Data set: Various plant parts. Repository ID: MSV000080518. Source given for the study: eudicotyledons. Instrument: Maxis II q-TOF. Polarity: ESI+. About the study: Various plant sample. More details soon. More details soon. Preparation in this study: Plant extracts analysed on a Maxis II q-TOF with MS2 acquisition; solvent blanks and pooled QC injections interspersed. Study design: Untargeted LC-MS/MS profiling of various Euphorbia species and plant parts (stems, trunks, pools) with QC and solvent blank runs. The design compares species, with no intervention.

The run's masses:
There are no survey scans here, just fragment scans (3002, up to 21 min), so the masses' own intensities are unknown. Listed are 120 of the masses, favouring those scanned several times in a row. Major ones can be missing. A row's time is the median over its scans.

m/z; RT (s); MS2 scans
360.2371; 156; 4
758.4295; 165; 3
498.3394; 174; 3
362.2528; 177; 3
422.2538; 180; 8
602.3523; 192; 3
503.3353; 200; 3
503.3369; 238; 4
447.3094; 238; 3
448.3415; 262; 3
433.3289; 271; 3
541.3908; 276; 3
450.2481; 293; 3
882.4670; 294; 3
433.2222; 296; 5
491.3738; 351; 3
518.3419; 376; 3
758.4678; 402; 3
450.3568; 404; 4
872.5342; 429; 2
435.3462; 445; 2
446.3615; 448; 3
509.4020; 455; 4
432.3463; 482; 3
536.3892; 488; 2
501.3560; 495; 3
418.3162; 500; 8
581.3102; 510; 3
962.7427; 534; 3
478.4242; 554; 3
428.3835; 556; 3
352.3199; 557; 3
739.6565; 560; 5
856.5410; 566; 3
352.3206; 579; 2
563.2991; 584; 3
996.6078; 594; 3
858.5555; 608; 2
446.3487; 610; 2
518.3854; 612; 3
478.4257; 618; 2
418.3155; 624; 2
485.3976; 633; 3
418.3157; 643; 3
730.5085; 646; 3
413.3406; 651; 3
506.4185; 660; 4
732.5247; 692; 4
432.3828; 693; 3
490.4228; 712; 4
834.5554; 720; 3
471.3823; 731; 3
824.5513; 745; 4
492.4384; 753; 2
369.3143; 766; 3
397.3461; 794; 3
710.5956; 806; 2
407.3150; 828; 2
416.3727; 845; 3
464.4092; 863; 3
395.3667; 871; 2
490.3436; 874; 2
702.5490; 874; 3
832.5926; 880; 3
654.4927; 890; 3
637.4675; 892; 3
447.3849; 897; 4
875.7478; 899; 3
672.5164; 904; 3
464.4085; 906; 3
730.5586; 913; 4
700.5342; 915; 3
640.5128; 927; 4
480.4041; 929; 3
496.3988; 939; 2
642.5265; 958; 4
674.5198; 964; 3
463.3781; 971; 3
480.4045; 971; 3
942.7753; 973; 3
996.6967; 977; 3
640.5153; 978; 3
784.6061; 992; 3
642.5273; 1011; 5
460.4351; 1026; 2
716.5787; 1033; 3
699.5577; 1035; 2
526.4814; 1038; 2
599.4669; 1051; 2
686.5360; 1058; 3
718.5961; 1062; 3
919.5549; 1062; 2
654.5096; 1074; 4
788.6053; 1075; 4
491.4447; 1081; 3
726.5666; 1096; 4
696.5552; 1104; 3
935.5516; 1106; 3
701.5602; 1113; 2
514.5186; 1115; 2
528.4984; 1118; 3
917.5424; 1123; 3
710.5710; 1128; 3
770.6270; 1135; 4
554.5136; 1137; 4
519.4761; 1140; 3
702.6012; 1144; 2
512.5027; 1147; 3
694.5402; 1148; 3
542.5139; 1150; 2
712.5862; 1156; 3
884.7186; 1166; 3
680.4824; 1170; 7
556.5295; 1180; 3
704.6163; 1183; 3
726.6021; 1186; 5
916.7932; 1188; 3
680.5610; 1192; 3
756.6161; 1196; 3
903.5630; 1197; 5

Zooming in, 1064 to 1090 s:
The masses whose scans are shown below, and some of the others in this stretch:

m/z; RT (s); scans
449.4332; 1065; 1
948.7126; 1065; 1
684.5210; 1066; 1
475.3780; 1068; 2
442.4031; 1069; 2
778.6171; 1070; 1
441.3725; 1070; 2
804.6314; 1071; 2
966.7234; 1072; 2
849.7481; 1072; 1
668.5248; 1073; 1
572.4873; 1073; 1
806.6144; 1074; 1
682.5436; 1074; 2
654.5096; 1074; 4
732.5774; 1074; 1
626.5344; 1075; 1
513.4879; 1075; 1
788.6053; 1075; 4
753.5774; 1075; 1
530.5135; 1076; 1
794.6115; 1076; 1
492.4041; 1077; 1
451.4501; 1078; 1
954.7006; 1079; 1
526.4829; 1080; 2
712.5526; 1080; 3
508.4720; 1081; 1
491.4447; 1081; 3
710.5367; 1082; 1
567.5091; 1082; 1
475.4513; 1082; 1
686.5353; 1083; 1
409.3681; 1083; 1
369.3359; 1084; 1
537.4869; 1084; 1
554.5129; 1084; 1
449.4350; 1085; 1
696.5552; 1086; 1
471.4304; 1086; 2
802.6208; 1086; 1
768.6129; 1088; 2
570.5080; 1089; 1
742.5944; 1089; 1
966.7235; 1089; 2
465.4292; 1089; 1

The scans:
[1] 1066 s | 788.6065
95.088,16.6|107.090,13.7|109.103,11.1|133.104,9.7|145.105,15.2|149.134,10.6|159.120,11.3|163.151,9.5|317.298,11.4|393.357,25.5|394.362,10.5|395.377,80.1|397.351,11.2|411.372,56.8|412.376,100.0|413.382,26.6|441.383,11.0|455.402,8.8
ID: No annotation.

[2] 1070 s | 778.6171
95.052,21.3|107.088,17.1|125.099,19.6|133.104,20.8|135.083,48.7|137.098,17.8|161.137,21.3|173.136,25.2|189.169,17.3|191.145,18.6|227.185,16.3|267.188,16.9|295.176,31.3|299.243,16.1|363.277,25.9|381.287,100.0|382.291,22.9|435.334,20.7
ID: Tentative composition C46H84NO8+. A better scan would help confirm this. Some main peaks are unassigned, so the spectrum may be mixed.

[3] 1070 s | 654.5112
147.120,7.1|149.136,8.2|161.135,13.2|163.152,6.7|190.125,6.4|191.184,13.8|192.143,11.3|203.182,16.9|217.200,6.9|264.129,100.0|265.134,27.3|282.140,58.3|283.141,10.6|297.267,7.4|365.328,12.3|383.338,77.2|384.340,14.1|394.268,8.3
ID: Tentative composition C41H68NO5+. A better scan would help confirm this. Some main peaks are unassigned, so the spectrum may be mixed.

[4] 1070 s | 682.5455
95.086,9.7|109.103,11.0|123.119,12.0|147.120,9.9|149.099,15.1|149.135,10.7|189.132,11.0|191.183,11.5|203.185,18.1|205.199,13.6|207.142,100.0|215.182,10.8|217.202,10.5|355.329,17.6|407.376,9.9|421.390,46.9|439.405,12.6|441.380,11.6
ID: Low-mass fragments fit 109.103 C8H13+, 95.086 C7H11+.

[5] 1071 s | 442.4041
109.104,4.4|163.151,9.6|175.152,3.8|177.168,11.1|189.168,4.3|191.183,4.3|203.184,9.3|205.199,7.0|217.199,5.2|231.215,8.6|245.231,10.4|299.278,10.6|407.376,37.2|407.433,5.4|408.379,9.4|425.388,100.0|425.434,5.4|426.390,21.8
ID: Composition C30H52NO+; not identified further. A better scan would help confirm this. Some main peaks are unassigned, so the spectrum may be mixed.

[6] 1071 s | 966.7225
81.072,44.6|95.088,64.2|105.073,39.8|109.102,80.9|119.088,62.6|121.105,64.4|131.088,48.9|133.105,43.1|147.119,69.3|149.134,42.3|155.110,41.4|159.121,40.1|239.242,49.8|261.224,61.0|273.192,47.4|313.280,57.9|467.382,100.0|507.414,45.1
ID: Low-mass fragments fit 109.102 C8H13+.

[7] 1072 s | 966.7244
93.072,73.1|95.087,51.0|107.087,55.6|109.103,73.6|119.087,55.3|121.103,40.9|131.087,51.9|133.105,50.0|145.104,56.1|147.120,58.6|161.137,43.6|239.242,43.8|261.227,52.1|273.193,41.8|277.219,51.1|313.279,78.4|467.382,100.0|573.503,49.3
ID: Low-mass fragments fit 109.103 C8H13+, 107.087 C8H11+, 95.087 C7H11+.

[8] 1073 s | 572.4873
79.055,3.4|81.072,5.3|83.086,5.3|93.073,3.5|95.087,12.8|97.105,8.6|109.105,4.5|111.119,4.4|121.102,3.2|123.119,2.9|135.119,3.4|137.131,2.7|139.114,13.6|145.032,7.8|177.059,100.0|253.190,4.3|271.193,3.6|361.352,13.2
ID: Tentative composition C33H66NO6+. A better scan would help confirm this.

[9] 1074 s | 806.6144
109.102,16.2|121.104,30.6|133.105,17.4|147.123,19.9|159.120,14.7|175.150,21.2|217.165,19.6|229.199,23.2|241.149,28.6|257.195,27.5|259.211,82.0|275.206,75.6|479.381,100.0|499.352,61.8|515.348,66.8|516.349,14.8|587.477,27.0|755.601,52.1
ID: Low-mass fragments fit 109.102 C8H13+.

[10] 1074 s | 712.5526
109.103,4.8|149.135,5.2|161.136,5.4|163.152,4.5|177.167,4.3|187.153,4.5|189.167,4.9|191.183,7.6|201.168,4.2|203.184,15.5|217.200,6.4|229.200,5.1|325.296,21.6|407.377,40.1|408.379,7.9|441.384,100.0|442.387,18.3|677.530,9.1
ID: Tentative composition C44H74NO6+. A better scan would help confirm this.

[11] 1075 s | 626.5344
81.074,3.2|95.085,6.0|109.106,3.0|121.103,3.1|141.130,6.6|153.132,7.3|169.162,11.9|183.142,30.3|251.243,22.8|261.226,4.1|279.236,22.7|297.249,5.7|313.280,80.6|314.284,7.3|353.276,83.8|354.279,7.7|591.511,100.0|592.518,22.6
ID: Tentative composition C37H72NO6+. A better scan would help confirm this. Some main peaks are unassigned, so the spectrum may be mixed.

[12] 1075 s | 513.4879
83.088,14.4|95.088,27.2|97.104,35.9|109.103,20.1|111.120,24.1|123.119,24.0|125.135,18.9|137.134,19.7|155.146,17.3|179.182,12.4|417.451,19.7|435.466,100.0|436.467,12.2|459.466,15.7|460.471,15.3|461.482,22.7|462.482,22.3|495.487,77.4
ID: No annotation.

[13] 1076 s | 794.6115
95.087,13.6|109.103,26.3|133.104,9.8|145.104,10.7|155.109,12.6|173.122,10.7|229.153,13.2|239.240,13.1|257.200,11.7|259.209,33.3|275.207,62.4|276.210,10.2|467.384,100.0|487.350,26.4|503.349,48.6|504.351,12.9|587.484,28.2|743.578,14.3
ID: Low-mass fragments fit 109.103 C8H13+, 95.087 C7H11+.

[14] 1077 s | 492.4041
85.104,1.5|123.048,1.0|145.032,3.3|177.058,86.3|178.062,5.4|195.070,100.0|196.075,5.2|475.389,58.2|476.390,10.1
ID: Composition C30H54NO4+; not identified further.

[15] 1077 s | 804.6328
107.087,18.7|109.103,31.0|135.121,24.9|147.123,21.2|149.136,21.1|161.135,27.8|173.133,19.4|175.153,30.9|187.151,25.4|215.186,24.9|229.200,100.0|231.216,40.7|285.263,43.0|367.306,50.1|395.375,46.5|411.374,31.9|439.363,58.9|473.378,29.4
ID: Low-mass fragments fit 107.087 C8H11+.

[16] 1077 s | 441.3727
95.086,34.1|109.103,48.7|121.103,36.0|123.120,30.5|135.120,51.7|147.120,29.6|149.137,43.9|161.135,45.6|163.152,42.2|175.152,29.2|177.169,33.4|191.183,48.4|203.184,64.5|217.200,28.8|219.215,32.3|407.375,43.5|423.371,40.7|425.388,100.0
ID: Low-mass fragments fit 95.086 C7H11+.

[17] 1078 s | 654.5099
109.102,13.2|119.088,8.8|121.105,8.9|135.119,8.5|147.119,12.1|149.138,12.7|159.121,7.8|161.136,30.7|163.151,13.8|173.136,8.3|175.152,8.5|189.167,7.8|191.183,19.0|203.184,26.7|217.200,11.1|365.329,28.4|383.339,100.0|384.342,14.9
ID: Tentative composition C41H68NO5+. A better scan would help confirm this.
Assigned peaks: 109.102 C8H13+

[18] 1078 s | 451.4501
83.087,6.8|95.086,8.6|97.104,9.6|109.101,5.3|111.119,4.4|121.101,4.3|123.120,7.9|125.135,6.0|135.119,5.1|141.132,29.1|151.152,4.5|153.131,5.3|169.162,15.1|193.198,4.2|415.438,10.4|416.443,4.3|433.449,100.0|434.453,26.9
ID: Low-mass fragments fit 95.086 C7H11+, 83.087 C6H11+.

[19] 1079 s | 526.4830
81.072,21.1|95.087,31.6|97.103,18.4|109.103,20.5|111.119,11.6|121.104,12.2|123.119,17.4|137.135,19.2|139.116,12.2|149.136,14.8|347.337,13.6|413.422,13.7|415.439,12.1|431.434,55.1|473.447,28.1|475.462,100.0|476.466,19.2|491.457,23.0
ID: Tentative composition C32H64NO4+.

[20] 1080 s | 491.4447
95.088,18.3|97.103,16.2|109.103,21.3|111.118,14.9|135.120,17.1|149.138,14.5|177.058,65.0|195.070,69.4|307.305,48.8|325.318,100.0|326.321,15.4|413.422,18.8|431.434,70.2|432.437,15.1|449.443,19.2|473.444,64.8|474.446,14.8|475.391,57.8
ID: Tentative composition C32H59O3+. Another ion of the same compound would help confirm this. Some main peaks are unassigned, so the spectrum may be mixed.

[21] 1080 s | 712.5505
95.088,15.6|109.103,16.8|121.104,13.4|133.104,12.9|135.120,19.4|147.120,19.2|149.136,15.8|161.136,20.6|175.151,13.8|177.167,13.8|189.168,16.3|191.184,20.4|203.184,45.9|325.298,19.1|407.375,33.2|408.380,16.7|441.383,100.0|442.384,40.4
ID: Tentative composition C44H74NO6+. A better scan would help confirm this. Some main peaks are unassigned, so the spectrum may be mixed.

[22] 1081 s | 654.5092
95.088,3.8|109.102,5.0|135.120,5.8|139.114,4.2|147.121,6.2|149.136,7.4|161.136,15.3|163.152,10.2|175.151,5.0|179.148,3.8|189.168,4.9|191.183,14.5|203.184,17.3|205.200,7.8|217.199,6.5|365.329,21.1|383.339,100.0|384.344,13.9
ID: Composition C41H68NO5+; not identified further. A better scan would help confirm this.
Assigned peaks: 109.102 C8H13+

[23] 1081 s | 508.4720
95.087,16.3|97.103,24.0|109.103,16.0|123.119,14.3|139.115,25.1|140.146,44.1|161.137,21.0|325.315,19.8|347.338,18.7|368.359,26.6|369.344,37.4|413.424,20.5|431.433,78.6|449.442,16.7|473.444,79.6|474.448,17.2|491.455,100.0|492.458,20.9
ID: Tentative composition C32H62NO3+. Another ion of the same compound would help confirm this. Some main peaks are unassigned, so the spectrum may be mixed.

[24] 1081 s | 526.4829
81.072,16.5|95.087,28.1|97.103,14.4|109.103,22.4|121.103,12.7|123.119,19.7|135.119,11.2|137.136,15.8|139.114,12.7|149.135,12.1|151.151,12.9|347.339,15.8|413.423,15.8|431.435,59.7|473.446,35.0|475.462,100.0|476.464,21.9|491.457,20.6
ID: Tentative composition C32H64NO4+.

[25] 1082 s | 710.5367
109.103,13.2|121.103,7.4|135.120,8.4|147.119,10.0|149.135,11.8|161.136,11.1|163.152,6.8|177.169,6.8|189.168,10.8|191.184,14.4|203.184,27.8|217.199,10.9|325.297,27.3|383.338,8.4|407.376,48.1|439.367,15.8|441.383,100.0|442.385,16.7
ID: Tentative composition C44H72NO6+. A better scan would help confirm this.

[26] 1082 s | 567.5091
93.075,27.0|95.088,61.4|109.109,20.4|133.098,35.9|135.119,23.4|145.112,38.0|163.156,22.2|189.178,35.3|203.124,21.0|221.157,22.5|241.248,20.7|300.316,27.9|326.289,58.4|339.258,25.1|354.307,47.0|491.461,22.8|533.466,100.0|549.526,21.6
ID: No annotation.

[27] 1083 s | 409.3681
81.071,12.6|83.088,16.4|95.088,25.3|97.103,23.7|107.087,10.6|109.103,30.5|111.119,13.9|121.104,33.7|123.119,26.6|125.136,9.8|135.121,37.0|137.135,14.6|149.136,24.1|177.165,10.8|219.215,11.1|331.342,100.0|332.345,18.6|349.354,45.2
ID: Low-mass fragments fit 107.087 C8H11+, 97.103 C7H13+, 81.071 C6H9+.

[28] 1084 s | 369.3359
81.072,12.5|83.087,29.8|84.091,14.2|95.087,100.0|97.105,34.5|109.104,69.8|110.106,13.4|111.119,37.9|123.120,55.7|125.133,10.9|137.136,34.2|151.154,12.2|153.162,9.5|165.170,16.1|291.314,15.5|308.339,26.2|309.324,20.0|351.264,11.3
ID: Tentative composition C23H45O3+. Some main peaks are unassigned, so the spectrum may be mixed.

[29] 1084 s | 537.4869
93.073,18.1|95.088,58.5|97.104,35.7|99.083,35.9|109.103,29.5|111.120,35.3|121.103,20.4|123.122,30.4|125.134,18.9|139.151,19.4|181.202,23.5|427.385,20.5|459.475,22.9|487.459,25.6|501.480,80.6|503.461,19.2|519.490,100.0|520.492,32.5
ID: Tentative composition C34H65O4+. Another ion of the same compound would help confirm this. Some main peaks are unassigned, so the spectrum may be mixed.

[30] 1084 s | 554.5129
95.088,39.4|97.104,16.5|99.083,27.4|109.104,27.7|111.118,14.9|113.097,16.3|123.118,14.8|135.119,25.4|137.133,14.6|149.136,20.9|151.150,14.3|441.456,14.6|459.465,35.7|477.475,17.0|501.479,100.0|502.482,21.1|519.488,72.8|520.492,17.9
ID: Tentative composition C34H68NO4+. Some main peaks are unassigned, so the spectrum may be mixed.

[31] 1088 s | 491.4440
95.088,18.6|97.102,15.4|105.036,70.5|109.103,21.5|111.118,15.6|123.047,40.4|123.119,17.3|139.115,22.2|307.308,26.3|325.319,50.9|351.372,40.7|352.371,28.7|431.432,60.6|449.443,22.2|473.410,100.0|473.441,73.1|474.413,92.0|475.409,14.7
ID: Tentative composition C32H59O3+. Another ion of the same compound would help confirm this. Some main peaks are unassigned, so the spectrum may be mixed.

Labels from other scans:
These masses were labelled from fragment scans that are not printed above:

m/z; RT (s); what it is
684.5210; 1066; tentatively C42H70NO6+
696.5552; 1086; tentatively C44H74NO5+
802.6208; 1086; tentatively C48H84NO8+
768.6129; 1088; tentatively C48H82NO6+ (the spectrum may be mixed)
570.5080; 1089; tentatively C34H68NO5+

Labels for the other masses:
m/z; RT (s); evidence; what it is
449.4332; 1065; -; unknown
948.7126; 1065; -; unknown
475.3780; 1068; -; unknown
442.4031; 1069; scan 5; probably C30H52NO+ (the spectrum may be mixed)
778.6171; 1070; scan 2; tentatively C46H84NO8+ (the spectrum may be mixed)
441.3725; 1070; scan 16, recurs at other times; unknown (perhaps background, or a peak's tail)
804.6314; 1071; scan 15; unknown
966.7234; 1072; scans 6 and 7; unknown
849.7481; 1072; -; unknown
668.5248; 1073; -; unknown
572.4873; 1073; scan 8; tentatively C33H66NO6+
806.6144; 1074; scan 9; unknown
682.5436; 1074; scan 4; unknown
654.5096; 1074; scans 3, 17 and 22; tentatively C41H68NO5+ (the spectrum may be mixed)
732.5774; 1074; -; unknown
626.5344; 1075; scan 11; tentatively C37H72NO6+ (the spectrum may be mixed)
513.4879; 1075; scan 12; unknown
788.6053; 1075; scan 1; unknown
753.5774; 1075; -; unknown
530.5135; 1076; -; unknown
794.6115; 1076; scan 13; unknown
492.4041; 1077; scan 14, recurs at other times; probably C30H54NO4+ (perhaps background, or a peak's tail)
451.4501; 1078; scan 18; unknown
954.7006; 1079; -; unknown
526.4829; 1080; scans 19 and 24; tentatively C32H64NO4+
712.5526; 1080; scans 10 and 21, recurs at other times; tentatively C44H74NO6+ (perhaps background, or a peak's tail)
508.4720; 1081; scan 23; tentatively C32H62NO3+ (the spectrum may be mixed)
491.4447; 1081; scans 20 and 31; tentatively C32H59O3+ (the spectrum may be mixed)
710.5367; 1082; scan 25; tentatively C44H72NO6+
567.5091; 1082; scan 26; unknown
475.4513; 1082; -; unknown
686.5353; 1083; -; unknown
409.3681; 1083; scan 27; unknown
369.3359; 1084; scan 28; tentatively C23H45O3+ (the spectrum may be mixed)
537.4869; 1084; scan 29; tentatively C34H65O4+ (the spectrum may be mixed)
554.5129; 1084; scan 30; tentatively C34H68NO4+ (the spectrum may be mixed)
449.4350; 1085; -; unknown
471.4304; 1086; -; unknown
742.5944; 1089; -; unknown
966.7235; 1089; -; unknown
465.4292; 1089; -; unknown